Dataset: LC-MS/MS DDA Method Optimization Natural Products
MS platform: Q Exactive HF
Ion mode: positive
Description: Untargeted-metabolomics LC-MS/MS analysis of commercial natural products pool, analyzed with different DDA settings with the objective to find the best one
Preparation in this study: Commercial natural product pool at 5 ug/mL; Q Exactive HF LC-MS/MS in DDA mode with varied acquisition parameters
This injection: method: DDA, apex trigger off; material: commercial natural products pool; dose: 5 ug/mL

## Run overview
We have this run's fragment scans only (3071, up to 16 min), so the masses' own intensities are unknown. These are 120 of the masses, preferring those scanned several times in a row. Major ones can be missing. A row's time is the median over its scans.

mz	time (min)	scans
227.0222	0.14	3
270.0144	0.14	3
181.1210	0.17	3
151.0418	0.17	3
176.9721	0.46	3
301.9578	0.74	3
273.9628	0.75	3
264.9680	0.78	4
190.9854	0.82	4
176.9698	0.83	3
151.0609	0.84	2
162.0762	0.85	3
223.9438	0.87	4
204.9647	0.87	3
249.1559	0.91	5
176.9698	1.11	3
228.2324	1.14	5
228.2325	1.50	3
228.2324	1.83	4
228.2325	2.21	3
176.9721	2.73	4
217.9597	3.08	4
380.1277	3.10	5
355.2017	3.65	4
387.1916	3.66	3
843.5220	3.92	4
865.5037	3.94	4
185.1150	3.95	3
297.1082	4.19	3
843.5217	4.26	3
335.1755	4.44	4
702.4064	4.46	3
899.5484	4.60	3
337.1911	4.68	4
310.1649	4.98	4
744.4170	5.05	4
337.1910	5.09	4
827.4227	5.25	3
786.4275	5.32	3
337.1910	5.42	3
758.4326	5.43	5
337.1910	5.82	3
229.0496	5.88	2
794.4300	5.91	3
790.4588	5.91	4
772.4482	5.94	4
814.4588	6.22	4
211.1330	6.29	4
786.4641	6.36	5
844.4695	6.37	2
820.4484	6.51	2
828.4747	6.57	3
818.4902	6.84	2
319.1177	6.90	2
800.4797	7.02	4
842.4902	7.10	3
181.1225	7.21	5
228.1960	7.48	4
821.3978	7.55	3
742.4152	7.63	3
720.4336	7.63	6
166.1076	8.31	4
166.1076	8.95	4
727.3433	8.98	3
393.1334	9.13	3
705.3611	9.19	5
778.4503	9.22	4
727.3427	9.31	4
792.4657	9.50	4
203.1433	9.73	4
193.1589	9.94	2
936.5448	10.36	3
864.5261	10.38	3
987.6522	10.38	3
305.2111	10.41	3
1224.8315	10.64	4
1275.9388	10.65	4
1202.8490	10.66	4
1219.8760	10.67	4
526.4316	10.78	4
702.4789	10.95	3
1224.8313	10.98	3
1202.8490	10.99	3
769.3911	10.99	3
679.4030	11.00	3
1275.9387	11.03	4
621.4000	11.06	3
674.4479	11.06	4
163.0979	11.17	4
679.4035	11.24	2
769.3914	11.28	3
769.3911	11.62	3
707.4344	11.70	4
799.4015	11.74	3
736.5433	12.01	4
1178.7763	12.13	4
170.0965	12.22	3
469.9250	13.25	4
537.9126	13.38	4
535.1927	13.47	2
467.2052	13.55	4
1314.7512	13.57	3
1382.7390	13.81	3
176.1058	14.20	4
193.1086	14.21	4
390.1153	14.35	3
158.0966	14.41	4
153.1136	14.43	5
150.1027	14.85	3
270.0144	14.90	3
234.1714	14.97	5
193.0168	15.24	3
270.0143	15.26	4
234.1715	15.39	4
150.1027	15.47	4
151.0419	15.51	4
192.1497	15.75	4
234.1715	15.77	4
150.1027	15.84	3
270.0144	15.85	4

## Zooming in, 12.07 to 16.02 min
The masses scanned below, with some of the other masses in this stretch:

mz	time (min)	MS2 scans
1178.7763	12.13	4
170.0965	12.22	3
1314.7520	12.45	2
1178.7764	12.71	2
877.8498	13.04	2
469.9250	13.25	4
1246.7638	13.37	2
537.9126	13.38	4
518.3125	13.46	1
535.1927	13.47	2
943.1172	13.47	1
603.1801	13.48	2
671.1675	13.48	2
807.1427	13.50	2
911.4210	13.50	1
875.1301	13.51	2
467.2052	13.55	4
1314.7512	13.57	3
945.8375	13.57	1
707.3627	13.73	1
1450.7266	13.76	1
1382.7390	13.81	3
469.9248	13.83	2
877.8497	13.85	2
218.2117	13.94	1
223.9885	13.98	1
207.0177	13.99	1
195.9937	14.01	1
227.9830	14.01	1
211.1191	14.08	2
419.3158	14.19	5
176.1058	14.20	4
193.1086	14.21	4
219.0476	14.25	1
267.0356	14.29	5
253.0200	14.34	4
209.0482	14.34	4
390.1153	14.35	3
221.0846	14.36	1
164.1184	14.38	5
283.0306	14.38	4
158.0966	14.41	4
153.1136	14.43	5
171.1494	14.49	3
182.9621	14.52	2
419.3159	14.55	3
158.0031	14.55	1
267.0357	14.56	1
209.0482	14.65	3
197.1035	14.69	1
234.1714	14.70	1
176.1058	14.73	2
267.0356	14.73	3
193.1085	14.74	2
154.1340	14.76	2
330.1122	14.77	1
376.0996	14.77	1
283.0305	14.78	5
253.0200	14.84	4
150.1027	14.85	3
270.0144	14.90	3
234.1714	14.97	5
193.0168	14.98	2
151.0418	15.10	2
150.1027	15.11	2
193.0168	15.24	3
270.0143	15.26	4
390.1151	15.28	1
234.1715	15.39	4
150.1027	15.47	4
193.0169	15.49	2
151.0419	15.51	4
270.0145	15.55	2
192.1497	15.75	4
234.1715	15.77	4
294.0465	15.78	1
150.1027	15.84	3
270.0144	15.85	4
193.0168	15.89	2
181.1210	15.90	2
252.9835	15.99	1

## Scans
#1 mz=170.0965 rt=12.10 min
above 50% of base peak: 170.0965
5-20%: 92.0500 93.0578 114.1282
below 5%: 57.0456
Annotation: Ion formula C12H12N+; adduct and structure open. Estimated probability 1.00.
Peak formulas, by exact mass: 92.0500: C6H6N+ | 93.0578: C6H7N+• | 170.0965: C12H12N+ precursor

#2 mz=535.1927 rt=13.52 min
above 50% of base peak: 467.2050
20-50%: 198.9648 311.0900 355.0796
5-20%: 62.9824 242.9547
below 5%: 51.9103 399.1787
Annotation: Ranked ion formulas (unconfirmed): C25H36KO10+, score 0.14. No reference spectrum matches.

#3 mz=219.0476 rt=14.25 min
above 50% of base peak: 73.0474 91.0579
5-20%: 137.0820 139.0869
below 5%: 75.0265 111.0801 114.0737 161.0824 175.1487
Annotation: No confident formula. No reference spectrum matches.

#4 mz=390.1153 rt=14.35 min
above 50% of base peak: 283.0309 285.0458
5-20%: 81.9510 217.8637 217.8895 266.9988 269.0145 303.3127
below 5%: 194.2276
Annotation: Ranked ion formulas (unconfirmed): C23H20NO3S+, score 0.15. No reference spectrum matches.

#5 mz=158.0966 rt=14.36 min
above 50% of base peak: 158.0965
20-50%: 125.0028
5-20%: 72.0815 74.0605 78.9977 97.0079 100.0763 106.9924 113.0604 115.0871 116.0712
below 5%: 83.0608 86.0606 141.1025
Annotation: No confident formula. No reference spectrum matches.

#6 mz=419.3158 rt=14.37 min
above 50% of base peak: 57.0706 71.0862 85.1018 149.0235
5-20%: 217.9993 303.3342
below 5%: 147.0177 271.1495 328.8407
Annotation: Ion C26H43O4+, likely [M+H]+ of C26H42O4; structure open. Estimated probability 0.97. Class: Benzene and substituted derivatives.
Peak formulas, by exact mass: 57.0706: C4H9+ | 71.0862: C5H11+ | 85.1018: C6H13+ | 149.0235: C8H5O3+

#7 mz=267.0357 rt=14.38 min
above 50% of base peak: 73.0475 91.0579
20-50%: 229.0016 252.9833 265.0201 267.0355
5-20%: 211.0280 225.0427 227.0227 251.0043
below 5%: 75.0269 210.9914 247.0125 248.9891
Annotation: Reads as metal adduct ion. This scan alone may not settle the call. Estimated probability 0.95.

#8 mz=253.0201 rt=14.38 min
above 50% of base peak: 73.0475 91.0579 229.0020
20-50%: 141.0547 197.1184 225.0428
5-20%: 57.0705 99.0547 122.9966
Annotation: Probably not a sample metabolite as such: iron adduct ion, FeC7H17O4S+. Estimated probability 0.92.

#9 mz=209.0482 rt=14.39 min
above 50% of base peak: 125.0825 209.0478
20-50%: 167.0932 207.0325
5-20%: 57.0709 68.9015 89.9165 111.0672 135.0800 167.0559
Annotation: Reads as siloxane background ion. This scan alone may not settle the call. Estimated probability 0.93.

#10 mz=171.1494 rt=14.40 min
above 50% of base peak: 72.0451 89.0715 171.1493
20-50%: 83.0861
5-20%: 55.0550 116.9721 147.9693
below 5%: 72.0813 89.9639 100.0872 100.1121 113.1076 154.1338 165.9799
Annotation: Ion C9H19N2O+, likely [M+H]+ of C9H18N2O; structure open. Estimated probability 0.89.
Ranked candidates for C9H18N2O [M+H]+: 3-Cyclohexyl-1,1-dimethylurea, CN(C)C(=O)NC1CCCCC1: 15% | something else: 85%
Peak formulas, by exact mass: 55.0550: C4H7+ | 72.0451: C3H6NO+ | 72.0813: C4H10N+ | 83.0861: C6H11+ | 89.0715: C3H9N2O+ | 113.1076: C6H13N2+ | 171.1493: C9H19N2O+ precursor

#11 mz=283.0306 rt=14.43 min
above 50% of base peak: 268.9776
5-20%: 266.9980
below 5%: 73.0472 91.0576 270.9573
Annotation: Reads as inorganic or metal-containing ion. Estimated probability 0.80.

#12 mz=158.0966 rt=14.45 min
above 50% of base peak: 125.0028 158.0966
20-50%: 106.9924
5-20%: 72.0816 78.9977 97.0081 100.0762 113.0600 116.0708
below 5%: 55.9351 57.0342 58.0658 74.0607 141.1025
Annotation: No confident formula. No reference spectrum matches.

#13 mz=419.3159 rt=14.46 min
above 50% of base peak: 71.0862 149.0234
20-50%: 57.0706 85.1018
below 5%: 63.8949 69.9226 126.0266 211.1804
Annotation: Ion C26H43O4+, likely [M+H]+ of C26H42O4; structure open. Estimated probability 0.98.
Peak formulas, by exact mass: 57.0706: C4H9+ | 71.0862: C5H11+ | 85.1018: C6H13+ | 149.0234: C8H5O3+

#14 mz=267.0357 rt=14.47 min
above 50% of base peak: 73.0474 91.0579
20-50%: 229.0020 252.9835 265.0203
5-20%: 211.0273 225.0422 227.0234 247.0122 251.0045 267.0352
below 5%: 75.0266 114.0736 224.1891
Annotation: Reads as metal adduct ion. This scan alone may not settle the call. Estimated probability 0.95.

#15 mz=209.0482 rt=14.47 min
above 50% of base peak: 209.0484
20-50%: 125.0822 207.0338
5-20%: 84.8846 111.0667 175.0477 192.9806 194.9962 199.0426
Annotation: Reads as siloxane background ion. This scan alone may not settle the call. Estimated probability 0.93.

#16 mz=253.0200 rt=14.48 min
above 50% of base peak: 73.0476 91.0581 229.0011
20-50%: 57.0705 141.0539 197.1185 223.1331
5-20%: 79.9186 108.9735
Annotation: Reads as siloxane background ion. This scan alone may not settle the call. Estimated probability 0.93.

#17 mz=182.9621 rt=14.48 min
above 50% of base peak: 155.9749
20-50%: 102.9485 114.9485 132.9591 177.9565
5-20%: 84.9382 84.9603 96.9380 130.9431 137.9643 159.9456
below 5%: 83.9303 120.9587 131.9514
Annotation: Reads as inorganic or metal-containing ion. Estimated probability 0.80.

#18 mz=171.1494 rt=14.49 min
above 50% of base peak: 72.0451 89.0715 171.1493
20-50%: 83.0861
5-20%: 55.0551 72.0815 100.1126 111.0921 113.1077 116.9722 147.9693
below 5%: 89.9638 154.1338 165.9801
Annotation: Ion C9H19N2O+, likely [M+H]+ of C9H18N2O; structure open. Estimated probability 0.88.
Ranked candidates for C9H18N2O [M+H]+: 3-Cyclohexyl-1,1-dimethylurea, CN(C)C(=O)NC1CCCCC1: 15% | something else: 85%
Peak formulas, by exact mass: 55.0551: C4H7+ | 72.0451: C3H6NO+ | 72.0815: C4H10N+ | 83.0861: C6H11+ | 89.0715: C3H9N2O+ | 100.1126: C6H14N+ | 111.0921: C6H11N2+ | 113.1077: C6H13N2+ | 171.1493: C9H19N2O+ precursor

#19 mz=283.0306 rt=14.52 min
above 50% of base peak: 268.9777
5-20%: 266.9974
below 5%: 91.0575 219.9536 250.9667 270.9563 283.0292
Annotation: Reads as inorganic or metal-containing ion. Estimated probability 0.80.

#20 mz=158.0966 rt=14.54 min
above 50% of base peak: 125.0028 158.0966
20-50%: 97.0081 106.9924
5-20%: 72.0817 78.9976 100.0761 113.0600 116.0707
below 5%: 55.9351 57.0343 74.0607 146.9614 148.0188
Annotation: Ion formula C11H12N+; adduct and structure open. This scan alone may not settle the call. Some main peaks are unassigned, so the spectrum may be mixed.

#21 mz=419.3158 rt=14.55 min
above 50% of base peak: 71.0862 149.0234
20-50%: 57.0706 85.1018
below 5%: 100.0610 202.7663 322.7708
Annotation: Ion C26H43O4+, likely [M+H]+ of C26H42O4; structure open. Estimated probability 0.98. Class: Benzene and substituted derivatives.
Peak formulas, by exact mass: 57.0706: C4H9+ | 71.0862: C5H11+ | 85.1018: C6H13+ | 149.0234: C8H5O3+

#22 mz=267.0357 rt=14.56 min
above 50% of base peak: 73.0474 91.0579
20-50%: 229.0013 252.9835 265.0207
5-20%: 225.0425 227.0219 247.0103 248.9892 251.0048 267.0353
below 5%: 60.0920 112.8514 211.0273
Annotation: Reads as metal adduct ion. This scan alone may not settle the call. Estimated probability 0.95.

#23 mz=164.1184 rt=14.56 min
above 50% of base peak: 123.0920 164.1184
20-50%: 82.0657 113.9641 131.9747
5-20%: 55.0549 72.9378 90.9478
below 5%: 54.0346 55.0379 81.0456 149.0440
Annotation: Ion formula C9H14N3+; adduct and structure open. This scan alone may not settle the call.

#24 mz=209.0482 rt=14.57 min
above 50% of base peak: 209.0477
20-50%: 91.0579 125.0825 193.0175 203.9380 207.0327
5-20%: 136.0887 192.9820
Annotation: Reads as metal adduct ion. This scan alone may not settle the call. Estimated probability 0.95.

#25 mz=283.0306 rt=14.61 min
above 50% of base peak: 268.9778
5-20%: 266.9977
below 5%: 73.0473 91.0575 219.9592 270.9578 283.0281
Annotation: Reads as inorganic or metal-containing ion. Estimated probability 0.80.

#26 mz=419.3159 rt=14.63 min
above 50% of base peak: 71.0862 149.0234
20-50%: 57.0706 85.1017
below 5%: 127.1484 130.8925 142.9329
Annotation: Ion C26H43O4+, likely [M+H]+ of C26H42O4; structure open. Estimated probability 0.98.
Peak formulas, by exact mass: 57.0706: C4H9+ | 71.0862: C5H11+ | 85.1017: C6H13+ | 127.1484: C9H19+ | 149.0234: C8H5O3+

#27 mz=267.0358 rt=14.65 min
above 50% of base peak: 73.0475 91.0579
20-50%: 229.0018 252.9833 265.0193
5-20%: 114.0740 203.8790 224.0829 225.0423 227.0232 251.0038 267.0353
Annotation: Reads as inorganic or metal-containing ion. This scan alone may not settle the call. Estimated probability 0.74.

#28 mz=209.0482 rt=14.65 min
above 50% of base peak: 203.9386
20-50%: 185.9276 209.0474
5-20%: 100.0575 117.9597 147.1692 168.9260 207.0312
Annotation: Reads as inorganic or metal-containing ion. Estimated probability 0.80.

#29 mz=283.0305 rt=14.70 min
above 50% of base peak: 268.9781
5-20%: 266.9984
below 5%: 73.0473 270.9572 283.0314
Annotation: Reads as inorganic or metal-containing ion. Estimated probability 0.80.

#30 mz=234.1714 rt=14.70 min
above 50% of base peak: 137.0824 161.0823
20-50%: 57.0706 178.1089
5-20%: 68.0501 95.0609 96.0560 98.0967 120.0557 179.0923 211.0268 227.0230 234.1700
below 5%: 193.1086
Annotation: Ion C12H20N5+, likely [M+H]+ of C12H19N5; structure open. Estimated probability 0.75.
Peak formulas, by exact mass: 57.0706: C4H9+ | 68.0501: C4H6N+ | 95.0609: C5H7N2+ | 96.0560: C4H6N3+ | 98.0967: C6H12N+ | 120.0557: C6H6N3+ | 137.0824: C6H9N4+ | 161.0823: C8H9N4+ | 178.1089: C8H12N5+ | 234.1700: C12H20N5+ precursor

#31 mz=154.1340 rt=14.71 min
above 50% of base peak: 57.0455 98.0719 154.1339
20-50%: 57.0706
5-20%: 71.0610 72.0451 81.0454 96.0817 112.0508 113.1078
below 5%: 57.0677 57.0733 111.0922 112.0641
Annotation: Ion C8H16N3+, likely [M+H]+ of C8H15N3; structure open. Estimated probability 0.87.
Peak formulas, by exact mass: 57.0455: C2H5N2+ | 57.0706: C4H9+ | 71.0610: C3H7N2+ | 81.0454: C4H5N2+ | 96.0817: C6H10N+ | 98.0719: C4H8N3+ | 111.0922: C6H11N2+ | 113.1078: C6H13N2+ | 154.1339: C8H16N3+ precursor

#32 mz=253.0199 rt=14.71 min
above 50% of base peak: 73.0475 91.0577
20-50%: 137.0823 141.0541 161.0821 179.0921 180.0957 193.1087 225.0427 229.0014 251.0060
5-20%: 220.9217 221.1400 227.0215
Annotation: Probably not a sample metabolite as such: iron adduct ion, FeC7H17O4S+. This scan alone may not settle the call. Estimated probability 0.90.

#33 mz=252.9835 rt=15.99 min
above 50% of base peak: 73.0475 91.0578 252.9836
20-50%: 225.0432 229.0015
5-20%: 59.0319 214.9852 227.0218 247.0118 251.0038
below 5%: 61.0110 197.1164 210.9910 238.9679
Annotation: Reads as metal adduct ion. Estimated probability 0.91.

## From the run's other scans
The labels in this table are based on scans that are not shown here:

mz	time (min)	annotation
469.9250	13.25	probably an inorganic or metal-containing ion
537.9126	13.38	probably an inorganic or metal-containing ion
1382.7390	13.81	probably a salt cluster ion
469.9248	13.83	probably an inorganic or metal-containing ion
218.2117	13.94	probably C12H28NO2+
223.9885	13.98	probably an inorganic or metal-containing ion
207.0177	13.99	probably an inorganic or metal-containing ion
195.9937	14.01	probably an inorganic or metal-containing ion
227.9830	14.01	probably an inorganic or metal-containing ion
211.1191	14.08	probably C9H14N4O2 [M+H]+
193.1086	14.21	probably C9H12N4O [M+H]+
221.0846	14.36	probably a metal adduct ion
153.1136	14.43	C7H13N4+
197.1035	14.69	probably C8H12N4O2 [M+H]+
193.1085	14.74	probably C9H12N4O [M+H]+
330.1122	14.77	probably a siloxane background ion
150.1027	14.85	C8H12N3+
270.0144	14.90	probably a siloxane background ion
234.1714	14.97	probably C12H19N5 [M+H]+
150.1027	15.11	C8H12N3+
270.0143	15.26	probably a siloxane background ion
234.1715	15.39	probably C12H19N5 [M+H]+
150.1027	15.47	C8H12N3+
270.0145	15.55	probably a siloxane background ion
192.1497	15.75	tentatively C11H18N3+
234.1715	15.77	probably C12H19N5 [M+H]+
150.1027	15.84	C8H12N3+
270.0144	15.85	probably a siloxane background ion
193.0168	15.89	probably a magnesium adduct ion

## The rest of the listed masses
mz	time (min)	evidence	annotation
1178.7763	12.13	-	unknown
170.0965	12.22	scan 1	C12H12N+
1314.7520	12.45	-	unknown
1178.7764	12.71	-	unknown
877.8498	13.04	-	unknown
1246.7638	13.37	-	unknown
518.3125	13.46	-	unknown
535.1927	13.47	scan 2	unknown
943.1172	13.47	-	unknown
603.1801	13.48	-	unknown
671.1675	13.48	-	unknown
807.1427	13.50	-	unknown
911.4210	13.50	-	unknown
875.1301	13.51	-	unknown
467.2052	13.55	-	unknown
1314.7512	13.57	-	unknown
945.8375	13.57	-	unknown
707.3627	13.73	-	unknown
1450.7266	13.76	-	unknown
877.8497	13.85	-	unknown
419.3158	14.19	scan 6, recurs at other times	probably C26H42O4 [M+H]+ (perhaps background, or a peak's tail)
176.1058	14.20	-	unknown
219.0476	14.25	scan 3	unknown
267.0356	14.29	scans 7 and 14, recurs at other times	probably a metal adduct ion (perhaps background, or a peak's tail)
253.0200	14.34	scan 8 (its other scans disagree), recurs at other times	probably an iron adduct ion (perhaps background, or a peak's tail)
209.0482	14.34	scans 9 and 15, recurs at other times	probably a siloxane background ion (perhaps background, or a peak's tail)
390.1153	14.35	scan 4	unknown
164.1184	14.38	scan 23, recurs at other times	probably C9H14N3+ (perhaps background, or a peak's tail)
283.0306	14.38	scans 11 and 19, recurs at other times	probably an inorganic or metal-containing ion (perhaps background, or a peak's tail)
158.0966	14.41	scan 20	probably C11H12N+ (the spectrum may be mixed)
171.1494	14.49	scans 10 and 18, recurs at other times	probably C9H18N2O [M+H]+ (perhaps background, or a peak's tail)
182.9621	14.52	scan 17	probably an inorganic or metal-containing ion
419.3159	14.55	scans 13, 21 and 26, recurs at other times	probably C26H42O4 [M+H]+ (perhaps background, or a peak's tail)
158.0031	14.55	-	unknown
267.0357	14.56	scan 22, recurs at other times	probably a metal adduct ion (perhaps background, or a peak's tail)
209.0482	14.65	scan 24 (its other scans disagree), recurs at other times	probably a metal adduct ion (perhaps background, or a peak's tail)
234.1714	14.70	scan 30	probably C12H19N5 [M+H]+
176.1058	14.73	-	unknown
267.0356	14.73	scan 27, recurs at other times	probably an inorganic or metal-containing ion (perhaps background, or a peak's tail)
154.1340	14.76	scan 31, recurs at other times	probably C8H15N3 [M+H]+ (perhaps background, or a peak's tail)
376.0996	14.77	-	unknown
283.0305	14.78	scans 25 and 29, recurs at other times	probably an inorganic or metal-containing ion (perhaps background, or a peak's tail)
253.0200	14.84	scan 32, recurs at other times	probably an iron adduct ion (perhaps background, or a peak's tail)
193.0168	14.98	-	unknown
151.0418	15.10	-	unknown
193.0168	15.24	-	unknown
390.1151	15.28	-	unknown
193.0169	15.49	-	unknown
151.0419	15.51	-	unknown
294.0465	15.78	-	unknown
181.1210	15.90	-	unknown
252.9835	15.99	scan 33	probably a metal adduct ion